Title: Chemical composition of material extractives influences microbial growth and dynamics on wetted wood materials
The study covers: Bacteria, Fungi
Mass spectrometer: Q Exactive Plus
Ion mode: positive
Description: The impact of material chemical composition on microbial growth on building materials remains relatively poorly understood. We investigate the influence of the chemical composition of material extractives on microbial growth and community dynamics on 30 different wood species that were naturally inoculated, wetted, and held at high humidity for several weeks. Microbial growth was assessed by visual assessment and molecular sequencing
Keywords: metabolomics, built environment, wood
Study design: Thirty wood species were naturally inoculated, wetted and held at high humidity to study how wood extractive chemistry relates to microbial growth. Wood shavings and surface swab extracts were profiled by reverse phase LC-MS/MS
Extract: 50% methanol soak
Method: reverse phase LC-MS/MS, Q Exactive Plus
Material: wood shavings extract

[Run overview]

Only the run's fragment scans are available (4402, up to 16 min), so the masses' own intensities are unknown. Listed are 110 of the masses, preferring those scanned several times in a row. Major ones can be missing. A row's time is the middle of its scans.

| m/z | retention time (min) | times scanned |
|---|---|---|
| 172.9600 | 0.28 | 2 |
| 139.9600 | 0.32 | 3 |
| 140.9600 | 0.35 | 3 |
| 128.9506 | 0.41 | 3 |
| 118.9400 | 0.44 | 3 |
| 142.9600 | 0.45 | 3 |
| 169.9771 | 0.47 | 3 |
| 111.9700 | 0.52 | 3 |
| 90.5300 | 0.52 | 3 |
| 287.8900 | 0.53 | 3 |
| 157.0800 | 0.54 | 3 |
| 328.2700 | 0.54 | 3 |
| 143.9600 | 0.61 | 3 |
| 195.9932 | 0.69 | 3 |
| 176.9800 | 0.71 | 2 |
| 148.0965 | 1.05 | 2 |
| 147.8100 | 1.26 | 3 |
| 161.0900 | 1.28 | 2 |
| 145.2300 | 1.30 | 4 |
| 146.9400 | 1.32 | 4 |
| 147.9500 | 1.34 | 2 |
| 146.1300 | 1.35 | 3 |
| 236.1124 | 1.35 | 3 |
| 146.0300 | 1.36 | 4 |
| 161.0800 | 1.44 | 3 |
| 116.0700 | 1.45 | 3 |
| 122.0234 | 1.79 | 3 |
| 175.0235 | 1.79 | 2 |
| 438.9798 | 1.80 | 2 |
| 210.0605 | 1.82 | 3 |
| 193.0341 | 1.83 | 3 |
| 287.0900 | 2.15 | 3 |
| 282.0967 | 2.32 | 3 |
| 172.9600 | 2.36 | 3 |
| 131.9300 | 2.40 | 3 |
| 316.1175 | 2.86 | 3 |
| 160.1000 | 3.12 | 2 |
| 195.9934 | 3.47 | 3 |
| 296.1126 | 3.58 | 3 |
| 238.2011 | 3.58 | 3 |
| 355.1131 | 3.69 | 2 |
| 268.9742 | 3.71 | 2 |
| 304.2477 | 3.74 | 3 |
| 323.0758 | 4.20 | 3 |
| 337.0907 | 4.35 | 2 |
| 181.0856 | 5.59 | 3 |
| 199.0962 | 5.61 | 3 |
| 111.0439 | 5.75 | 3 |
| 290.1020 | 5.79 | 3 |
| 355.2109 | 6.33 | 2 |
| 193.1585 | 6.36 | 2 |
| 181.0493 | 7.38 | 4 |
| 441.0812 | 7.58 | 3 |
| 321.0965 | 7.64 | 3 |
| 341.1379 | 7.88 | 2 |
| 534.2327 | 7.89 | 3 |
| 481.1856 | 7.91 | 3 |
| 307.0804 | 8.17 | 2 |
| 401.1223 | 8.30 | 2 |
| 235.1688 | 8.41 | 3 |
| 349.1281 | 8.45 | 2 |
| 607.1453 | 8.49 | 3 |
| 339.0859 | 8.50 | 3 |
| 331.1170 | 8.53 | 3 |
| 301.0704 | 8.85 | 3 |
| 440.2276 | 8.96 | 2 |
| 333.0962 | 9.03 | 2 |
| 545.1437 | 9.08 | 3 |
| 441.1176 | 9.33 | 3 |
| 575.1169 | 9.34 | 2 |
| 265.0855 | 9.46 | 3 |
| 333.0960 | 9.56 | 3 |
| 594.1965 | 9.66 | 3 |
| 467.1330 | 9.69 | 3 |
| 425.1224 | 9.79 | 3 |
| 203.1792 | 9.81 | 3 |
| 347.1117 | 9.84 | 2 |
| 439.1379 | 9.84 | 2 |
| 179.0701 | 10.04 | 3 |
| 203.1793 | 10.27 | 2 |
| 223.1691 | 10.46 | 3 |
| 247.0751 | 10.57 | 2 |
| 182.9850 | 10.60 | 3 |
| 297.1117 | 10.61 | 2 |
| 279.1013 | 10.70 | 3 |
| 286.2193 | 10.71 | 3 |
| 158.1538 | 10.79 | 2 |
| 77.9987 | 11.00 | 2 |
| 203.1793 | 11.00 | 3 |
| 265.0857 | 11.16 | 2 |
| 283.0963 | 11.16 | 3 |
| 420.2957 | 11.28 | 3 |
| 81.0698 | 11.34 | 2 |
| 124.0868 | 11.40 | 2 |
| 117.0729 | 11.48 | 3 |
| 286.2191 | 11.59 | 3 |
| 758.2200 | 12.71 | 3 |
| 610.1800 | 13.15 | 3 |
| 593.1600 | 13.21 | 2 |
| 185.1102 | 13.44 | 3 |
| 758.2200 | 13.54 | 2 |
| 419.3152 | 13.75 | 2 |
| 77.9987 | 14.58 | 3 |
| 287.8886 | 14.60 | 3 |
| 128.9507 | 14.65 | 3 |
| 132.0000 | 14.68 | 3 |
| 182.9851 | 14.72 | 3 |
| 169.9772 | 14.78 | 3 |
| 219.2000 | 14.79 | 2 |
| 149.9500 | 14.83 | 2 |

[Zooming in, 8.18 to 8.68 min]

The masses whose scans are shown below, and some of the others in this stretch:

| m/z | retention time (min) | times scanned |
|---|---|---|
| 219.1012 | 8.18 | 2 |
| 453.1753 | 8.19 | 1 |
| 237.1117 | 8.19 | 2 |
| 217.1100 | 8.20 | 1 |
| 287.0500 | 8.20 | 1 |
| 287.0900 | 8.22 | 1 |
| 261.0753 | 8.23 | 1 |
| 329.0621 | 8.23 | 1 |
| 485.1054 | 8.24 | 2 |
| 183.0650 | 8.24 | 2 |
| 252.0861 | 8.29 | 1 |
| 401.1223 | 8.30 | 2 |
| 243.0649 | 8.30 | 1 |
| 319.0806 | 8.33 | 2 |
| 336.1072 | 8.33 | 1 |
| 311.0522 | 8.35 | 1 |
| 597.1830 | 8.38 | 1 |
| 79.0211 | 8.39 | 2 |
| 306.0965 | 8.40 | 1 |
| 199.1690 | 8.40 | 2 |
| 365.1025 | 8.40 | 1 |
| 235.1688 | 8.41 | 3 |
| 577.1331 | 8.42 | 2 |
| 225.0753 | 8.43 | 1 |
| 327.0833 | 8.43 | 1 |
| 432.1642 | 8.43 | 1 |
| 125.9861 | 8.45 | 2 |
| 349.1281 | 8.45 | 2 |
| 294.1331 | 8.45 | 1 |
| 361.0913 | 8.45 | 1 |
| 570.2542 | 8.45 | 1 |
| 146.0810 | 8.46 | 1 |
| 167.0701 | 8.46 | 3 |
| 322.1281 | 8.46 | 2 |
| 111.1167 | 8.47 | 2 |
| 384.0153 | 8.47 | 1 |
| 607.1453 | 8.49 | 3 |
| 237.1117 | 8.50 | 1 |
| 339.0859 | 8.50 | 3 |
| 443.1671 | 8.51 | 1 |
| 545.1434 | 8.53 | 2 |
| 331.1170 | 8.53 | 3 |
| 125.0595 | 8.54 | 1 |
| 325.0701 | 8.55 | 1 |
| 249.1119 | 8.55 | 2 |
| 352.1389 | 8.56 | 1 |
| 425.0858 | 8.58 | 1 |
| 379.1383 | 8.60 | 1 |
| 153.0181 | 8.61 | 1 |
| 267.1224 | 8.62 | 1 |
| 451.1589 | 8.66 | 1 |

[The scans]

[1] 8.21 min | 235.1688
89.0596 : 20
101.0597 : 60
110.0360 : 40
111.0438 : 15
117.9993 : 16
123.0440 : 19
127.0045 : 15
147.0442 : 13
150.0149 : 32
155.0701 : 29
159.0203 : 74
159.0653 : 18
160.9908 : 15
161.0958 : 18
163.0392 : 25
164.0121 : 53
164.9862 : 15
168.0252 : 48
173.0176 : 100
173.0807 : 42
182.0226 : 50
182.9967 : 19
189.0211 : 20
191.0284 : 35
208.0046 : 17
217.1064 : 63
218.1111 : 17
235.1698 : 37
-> Ion formula probably C15H23O2+. Much of the strong signal is not assigned to this ion.

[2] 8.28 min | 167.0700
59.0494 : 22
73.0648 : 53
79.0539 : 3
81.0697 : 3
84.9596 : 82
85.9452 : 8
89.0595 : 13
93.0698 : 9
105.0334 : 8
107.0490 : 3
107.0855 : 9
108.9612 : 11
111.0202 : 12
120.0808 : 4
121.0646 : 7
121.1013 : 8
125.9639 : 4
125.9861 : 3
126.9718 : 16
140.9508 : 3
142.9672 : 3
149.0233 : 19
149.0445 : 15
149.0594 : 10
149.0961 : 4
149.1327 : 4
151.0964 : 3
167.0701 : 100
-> C9H11O3+; most likely C9H10O3 as [M+H]+. No structure assigned.

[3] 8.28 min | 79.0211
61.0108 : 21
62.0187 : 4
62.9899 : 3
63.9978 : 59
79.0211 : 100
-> Likely Dimethyl sulfoxide, C[S+](C)[O-] or a close isomer (C2H6OS, [M+H]+). Estimated probability 0.87.
Possible structures for C2H6OS [M+H]+ (probability): Dimethyl sulfoxide, C[S+](C)[O-]: 45%; something else: 55%
Fragment ions: m/z 79.0211 precursor; m/z 62.9899 CH3OS+; m/z 61.0108 C2H5S+

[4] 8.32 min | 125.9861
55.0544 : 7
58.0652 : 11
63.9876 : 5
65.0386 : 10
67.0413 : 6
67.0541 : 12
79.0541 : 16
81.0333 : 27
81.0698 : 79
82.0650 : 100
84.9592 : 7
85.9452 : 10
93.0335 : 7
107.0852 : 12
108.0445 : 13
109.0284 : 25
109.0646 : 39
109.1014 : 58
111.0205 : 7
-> Formula: undetermined. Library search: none.

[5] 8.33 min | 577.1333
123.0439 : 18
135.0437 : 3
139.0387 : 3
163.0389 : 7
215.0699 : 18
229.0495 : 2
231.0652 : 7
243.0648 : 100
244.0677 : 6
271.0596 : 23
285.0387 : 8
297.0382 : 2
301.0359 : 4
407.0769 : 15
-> C30H25O12+; most likely C30H24O12 as [M+H]+. No structure assigned. Estimated probability 0.94.
Possible structures for C30H24O12 [M+H]+ (probability): O=C1c2c(O)cc(O)c(C3c4ccc(O)cc4OC(c4ccc(O)c(O)c4)C3O)c2OC(c2ccc(O)c(O)c2)C1O (in silico): 7%; Fisetinidol-(4alpha->6)-taxifolin, O=C1c2c(cc(O)c(C3c4ccc(O)cc4OC(c4ccc(O)c(O)c4)C3O)c2O)OC(c2ccc(O)c(O)c2)C1O: 4%; something else: 89%
Fragment ions: m/z 407.0769 C22H15O8+; m/z 285.0387 C15H9O6+; m/z 271.0596 C15H11O5+; m/z 243.0648 C14H11O4+; m/z 231.0652 C13H11O4+; m/z 215.0699 C13H11O3+; m/z 163.0389 C9H7O3+; m/z 123.0439 C7H7O2+

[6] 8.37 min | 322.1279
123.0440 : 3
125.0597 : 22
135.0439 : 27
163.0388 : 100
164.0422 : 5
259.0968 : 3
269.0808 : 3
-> Ion formula C16H20NO6+; adduct and structure open. Estimated probability 1.00.
Fragment ions: m/z 163.0388 C9H7O3+; m/z 135.0439 C8H7O2+; m/z 125.0597 C7H9O2+

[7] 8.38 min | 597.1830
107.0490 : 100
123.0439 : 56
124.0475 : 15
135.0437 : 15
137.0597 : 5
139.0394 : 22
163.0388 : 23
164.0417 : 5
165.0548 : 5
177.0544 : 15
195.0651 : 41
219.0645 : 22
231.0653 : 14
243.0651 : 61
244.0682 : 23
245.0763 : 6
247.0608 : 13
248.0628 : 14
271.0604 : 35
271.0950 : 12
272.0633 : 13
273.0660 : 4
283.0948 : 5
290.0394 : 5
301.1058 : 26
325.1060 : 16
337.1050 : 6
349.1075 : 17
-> Low-mass fragments fit 139.0394 C7H7O3+, 123.0439 C7H7O2+, 107.0490 C7H7O+. Formula: undetermined. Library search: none.

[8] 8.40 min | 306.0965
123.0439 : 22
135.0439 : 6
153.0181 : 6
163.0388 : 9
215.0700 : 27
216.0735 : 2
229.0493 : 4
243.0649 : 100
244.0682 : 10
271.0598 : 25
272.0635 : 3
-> C15H16NO6+; most likely C15H12O6 as [M+NH4]+. No structure assigned. Estimated probability 0.99.
Fragment ions: m/z 271.0598 C15H11O5+; m/z 243.0649 C14H11O4+; m/z 215.0700 C13H11O3+; m/z 163.0388 C9H7O3+; m/z 153.0181 C7H5O4+; m/z 135.0439 C8H7O2+; m/z 123.0439 C7H7O2+

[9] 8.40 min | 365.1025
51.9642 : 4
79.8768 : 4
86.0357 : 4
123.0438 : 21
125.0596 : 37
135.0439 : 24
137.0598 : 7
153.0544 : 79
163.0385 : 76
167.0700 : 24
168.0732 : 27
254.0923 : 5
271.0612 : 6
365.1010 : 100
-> Low-mass fragments fit 153.0544 C8H9O3+, 137.0598 C8H9O2+, 125.0596 C7H9O2+, 123.0438 C7H7O2+. Formula: undetermined. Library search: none.

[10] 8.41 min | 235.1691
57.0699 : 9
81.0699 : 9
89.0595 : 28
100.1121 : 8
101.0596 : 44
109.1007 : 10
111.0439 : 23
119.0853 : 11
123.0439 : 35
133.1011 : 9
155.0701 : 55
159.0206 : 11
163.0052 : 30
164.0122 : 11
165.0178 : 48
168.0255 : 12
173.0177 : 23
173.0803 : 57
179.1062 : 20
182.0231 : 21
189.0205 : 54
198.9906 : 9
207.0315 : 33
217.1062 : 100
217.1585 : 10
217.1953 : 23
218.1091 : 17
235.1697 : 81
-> Ion formula probably C15H23O2+. Much of the strong signal is not assigned to this ion.

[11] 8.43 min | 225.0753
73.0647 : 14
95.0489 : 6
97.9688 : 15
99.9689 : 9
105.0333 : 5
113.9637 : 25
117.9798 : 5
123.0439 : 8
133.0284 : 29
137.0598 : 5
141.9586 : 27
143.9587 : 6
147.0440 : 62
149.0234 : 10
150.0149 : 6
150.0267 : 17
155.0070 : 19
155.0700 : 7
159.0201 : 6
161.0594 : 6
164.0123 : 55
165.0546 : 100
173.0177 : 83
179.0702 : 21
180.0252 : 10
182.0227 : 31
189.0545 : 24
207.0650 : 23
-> Ion formula C11H13O5+; adduct and structure open. Estimated probability 0.96.
Possible structures for C11H12O5 [M+H]+ (probability): 5-[(2,4,5-trihydroxyphenyl)methyl]oxolan-2-one, O=C1CCC(Cc2cc(O)c(O)cc2O)O1: 5%; O=C1CCC(Cc2cc(O)c(O)c(O)c2)O1: 5%; something else: 90%
Fragment ions: m/z 207.0650 C11H11O4+; m/z 189.0545 C11H9O3+; m/z 179.0702 C10H11O3+; m/z 165.0546 C9H9O3+; m/z 161.0594 C10H9O2+; m/z 155.0700 C8H11O3+; m/z 149.0234 C8H5O3+; m/z 147.0440 C9H7O2+; m/z 137.0598 C8H9O2+; m/z 133.0284 C8H5O2+; m/z 123.0439 C7H7O2+; m/z 105.0333 C7H5O+; m/z 95.0489 C6H7O+; m/z 73.0647 C4H9O+

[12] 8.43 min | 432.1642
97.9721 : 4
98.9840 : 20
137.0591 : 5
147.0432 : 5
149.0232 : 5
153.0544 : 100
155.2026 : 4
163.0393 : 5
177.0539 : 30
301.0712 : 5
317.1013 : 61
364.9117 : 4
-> Low-mass fragments fit 153.0544 C8H9O3+. Formula: undetermined. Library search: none.

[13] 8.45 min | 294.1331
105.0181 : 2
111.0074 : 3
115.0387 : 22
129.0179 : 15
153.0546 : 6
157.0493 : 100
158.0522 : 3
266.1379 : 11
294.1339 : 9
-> Ion formula C15H20NO5+; adduct and structure open. Estimated probability 0.97.
Fragment ions: m/z 294.1339 precursor; m/z 266.1379 C14H20NO4+; m/z 157.0493 C7H9O4+; m/z 153.0546 C8H9O3+; m/z 129.0179 C5H5O4+; m/z 115.0387 C5H7O3+

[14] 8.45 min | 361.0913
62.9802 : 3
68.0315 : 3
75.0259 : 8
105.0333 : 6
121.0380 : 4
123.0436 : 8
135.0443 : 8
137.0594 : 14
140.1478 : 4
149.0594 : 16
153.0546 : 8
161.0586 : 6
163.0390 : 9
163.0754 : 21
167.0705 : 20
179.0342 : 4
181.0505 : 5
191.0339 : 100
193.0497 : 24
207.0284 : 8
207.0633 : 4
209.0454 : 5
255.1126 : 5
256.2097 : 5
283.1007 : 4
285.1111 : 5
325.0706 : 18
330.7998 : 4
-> C18H17O8+; most likely C18H16O8 as [M+H]+. No structure assigned. Estimated probability 0.87.
Fragment ions: m/z 325.0706 C18H13O6+; m/z 207.0284 C10H7O5+; m/z 193.0497 C10H9O4+; m/z 191.0339 C10H7O4+; m/z 179.0342 C9H7O4+; m/z 167.0705 C9H11O3+; m/z 163.0754 C10H11O2+; m/z 163.0390 C9H7O3+; m/z 161.0586 C10H9O2+; m/z 153.0546 C8H9O3+; m/z 149.0594 C9H9O2+; m/z 137.0594 C8H9O2+; m/z 135.0443 C8H7O2+; m/z 123.0436 C7H7O2+; m/z 105.0333 C7H5O+

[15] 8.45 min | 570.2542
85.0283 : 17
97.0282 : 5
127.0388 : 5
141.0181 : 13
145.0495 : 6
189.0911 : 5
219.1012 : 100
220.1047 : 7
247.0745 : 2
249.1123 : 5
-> Tentatively 5'-Methoxyisolariciresinol 3alpha-O-beta-glucopyranoside, COc1cc2c(cc1O)C(c1cc(OC)c(O)c(OC)c1)C(COC1OC(CO)C(O)C(O)C1O)C(CO)C2 or a related isomer (C27H36O12, [M+NH4]+). Estimated probability 0.51. Class: Lignan glycosides.
Possible structures for C27H36O12 [M+NH4]+ (probability): 5'-Methoxyisolariciresinol 3alpha-O-beta-glucopyranoside, COc1cc2c(cc1O)C(c1cc(OC)c(O)c(OC)c1)C(COC1OC(CO)C(O)C(O)C1O)C(CO)C2: 10%; something else: 90%
Fragment ions: m/z 249.1123 C14H17O4+; m/z 219.1012 C13H15O3+; m/z 189.0911 C12H13O2+; m/z 145.0495 C6H9O4+; m/z 141.0181 C6H5O4+; m/z 127.0388 C6H7O3+; m/z 97.0282 C5H5O2+; m/z 85.0283 C4H5O2+

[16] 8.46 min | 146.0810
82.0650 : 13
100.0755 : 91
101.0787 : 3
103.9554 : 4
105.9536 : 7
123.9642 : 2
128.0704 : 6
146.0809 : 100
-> Ion formula C6H12NO3+; adduct and structure open. Estimated probability 1.00. Class: Carboxylic acids and derivatives.
Fragment ions: m/z 146.0809 precursor; m/z 128.0704 C6H10NO2+; m/z 100.0755 C5H10NO+; m/z 82.0650 C5H8N+

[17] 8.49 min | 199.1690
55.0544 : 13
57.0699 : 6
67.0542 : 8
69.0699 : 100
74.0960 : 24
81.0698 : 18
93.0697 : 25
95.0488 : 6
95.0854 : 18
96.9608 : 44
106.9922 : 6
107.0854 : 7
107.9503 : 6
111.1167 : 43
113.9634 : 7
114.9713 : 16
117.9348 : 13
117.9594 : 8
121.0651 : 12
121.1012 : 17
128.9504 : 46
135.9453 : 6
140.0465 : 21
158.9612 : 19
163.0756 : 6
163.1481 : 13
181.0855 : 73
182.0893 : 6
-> C12H23O2+; most likely C12H22O2 as [M+H]+. No structure assigned. Much of the strong signal is not assigned to this ion.

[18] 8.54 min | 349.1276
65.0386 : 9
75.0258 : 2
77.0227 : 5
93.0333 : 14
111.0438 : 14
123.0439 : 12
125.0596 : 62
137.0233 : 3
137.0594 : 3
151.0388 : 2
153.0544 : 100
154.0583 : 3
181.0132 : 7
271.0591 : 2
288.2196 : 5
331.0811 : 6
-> C18H21O7+; most likely C18H20O7 as [M+H]+. No structure assigned. Estimated probability 0.84.
Possible structures for C18H20O7 [M+H]+ (probability): COc1cc(C(O)C(CO)Oc2ccc(C=O)cc2OC)ccc1O: 16%; COc1cc(C2Oc3cc(CO)cc(OC)c3OC2CO)ccc1O: 5%; something else: 79%
Fragment ions: m/z 181.0132 C8H5O5+; m/z 153.0544 C8H9O3+; m/z 125.0596 C7H9O2+; m/z 123.0439 C7H7O2+; m/z 111.0438 C6H7O2+; m/z 93.0333 C6H5O+; m/z 77.0227 C2H5O3+; m/z 65.0386 C5H5+

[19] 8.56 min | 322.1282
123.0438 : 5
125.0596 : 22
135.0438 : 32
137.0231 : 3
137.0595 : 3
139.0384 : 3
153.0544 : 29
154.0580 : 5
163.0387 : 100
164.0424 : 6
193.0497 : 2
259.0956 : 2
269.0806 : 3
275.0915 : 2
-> Ion formula C16H20NO6+; adduct and structure open. Estimated probability 1.00.
Fragment ions: m/z 163.0387 C9H7O3+; m/z 153.0544 C8H9O3+; m/z 135.0438 C8H7O2+; m/z 125.0596 C7H9O2+; m/z 123.0438 C7H7O2+

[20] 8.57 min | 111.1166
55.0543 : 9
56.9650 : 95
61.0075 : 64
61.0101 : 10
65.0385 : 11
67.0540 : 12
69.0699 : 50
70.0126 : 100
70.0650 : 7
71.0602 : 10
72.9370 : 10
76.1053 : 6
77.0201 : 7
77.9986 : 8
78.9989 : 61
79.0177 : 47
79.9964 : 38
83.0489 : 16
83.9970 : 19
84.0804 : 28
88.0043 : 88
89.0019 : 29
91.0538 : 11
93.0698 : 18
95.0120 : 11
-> Mass differences fit C3H6 to 69.0699. Low-mass fragments fit 69.0699 C5H9+, 67.0540 C5H7+, 55.0543 C4H7+. Formula: undetermined. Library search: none.

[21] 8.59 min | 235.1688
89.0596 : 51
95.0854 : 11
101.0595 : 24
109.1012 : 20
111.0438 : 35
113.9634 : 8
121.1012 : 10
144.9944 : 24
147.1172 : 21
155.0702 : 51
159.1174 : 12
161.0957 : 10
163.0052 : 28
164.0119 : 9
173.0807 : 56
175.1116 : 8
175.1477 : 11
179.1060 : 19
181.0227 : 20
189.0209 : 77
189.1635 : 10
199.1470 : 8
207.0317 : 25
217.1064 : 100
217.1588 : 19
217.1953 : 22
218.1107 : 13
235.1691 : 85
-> Ion formula probably C15H23O2+. Much of the strong signal is not assigned to this ion.

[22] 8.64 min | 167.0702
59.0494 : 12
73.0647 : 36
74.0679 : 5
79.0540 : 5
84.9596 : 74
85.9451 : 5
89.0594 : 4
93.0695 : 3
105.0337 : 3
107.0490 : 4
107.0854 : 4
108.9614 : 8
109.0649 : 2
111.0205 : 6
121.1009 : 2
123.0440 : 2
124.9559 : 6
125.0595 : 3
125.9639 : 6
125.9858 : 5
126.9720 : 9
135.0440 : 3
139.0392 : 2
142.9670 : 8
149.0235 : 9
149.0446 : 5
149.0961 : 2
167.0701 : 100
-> C9H11O3+; most likely C9H10O3 as [M+H]+. No structure assigned.

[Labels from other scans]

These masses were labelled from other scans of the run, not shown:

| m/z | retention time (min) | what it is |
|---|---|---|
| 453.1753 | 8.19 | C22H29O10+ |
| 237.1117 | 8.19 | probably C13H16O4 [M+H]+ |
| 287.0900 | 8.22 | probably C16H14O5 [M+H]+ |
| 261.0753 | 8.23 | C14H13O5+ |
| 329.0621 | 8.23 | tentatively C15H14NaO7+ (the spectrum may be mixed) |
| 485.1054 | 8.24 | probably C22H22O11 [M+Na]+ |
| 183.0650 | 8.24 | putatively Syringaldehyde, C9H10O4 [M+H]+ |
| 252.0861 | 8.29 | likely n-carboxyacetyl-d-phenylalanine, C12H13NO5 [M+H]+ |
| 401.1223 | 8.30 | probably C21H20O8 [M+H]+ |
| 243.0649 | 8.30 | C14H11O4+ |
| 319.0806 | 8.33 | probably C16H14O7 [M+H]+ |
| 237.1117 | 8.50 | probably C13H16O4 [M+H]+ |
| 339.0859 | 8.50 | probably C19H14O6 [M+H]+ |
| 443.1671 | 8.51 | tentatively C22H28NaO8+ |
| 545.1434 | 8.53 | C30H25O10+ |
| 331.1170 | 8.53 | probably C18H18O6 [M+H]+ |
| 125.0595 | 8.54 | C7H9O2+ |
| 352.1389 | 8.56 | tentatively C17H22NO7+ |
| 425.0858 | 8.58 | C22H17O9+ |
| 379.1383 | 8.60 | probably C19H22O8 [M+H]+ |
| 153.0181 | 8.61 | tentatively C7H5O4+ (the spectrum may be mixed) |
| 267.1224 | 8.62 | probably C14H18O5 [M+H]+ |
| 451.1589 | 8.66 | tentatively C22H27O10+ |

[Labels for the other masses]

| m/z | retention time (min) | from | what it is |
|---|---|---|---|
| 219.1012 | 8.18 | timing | probably [M+H-H2O]+ of the molecule that gives 237.1117 (C13H16O4) |
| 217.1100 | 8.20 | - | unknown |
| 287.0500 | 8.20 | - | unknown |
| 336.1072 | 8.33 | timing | probably [M+NH4]+ of the molecule that gives 319.0806 (C16H14O7) |
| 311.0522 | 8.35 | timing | probably [M+Na]+ of the molecule that gives 306.0965 (C15H12O6) |
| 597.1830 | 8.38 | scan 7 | unknown |
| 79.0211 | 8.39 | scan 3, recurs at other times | likely Dimethyl sulfoxide or an isomer, C2H6OS [M+H]+, usually a lab contaminant (perhaps background, or a peak's tail) |
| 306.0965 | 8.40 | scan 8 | probably C15H12O6 [M+NH4]+ |
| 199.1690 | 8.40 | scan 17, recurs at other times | probably C12H22O2 [M+H]+ (the spectrum may be mixed) (perhaps background, or a peak's tail) |
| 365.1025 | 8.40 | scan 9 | unknown |
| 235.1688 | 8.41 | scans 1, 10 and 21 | tentatively C15H23O2+ (the spectrum may be mixed) |
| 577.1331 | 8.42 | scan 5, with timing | probably [2M+H]+ of the molecule that gives 306.0965 (C15H12O6) |
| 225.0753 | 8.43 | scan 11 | C11H13O5+ |
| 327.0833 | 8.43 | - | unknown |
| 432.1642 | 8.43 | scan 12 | unknown |
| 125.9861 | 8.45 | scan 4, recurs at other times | unknown (perhaps background, or a peak's tail) |
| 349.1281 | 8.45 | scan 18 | probably C18H20O7 [M+H]+ |
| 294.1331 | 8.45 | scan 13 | C15H20NO5+ |
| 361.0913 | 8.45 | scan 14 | probably C18H16O8 [M+H]+ |
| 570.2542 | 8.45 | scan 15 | tentatively 5'-Methoxyisolariciresinol 3alpha-O-beta-glucopyranoside or an isomer, C27H36O12 [M+NH4]+ |
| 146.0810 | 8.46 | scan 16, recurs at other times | C6H12NO3+ (perhaps background, or a peak's tail) |
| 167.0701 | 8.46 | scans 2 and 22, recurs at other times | probably C9H10O3 [M+H]+ (perhaps background, or a peak's tail) |
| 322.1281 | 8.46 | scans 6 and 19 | C16H20NO6+ |
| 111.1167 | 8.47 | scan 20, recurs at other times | unknown (perhaps background, or a peak's tail) |
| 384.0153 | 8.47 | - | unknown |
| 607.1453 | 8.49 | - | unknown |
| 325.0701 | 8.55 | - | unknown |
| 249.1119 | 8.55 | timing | probably [M+H-H2O]+ of the molecule that gives 267.1224 (C14H18O5) |

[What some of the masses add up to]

- At 8.19 min, 2 masses probably come from one molecule, C13H16O4: 237.1117 [M+H]+ and 219.1012 [M+H-H2O]+.
- At 8.33 min, 2 masses probably come from one molecule, C16H14O7: 319.0806 [M+H]+ and 336.1072 [M+NH4]+.
- At 8.40 min, 3 masses probably come from one molecule, C15H12O6: 306.0965 [M+NH4]+, 311.0522 [M+Na]+ and 577.1331 [2M+H]+.
- At 8.62 min, 2 masses probably come from one molecule, C14H18O5: 267.1224 [M+H]+ and 249.1119 [M+H-H2O]+.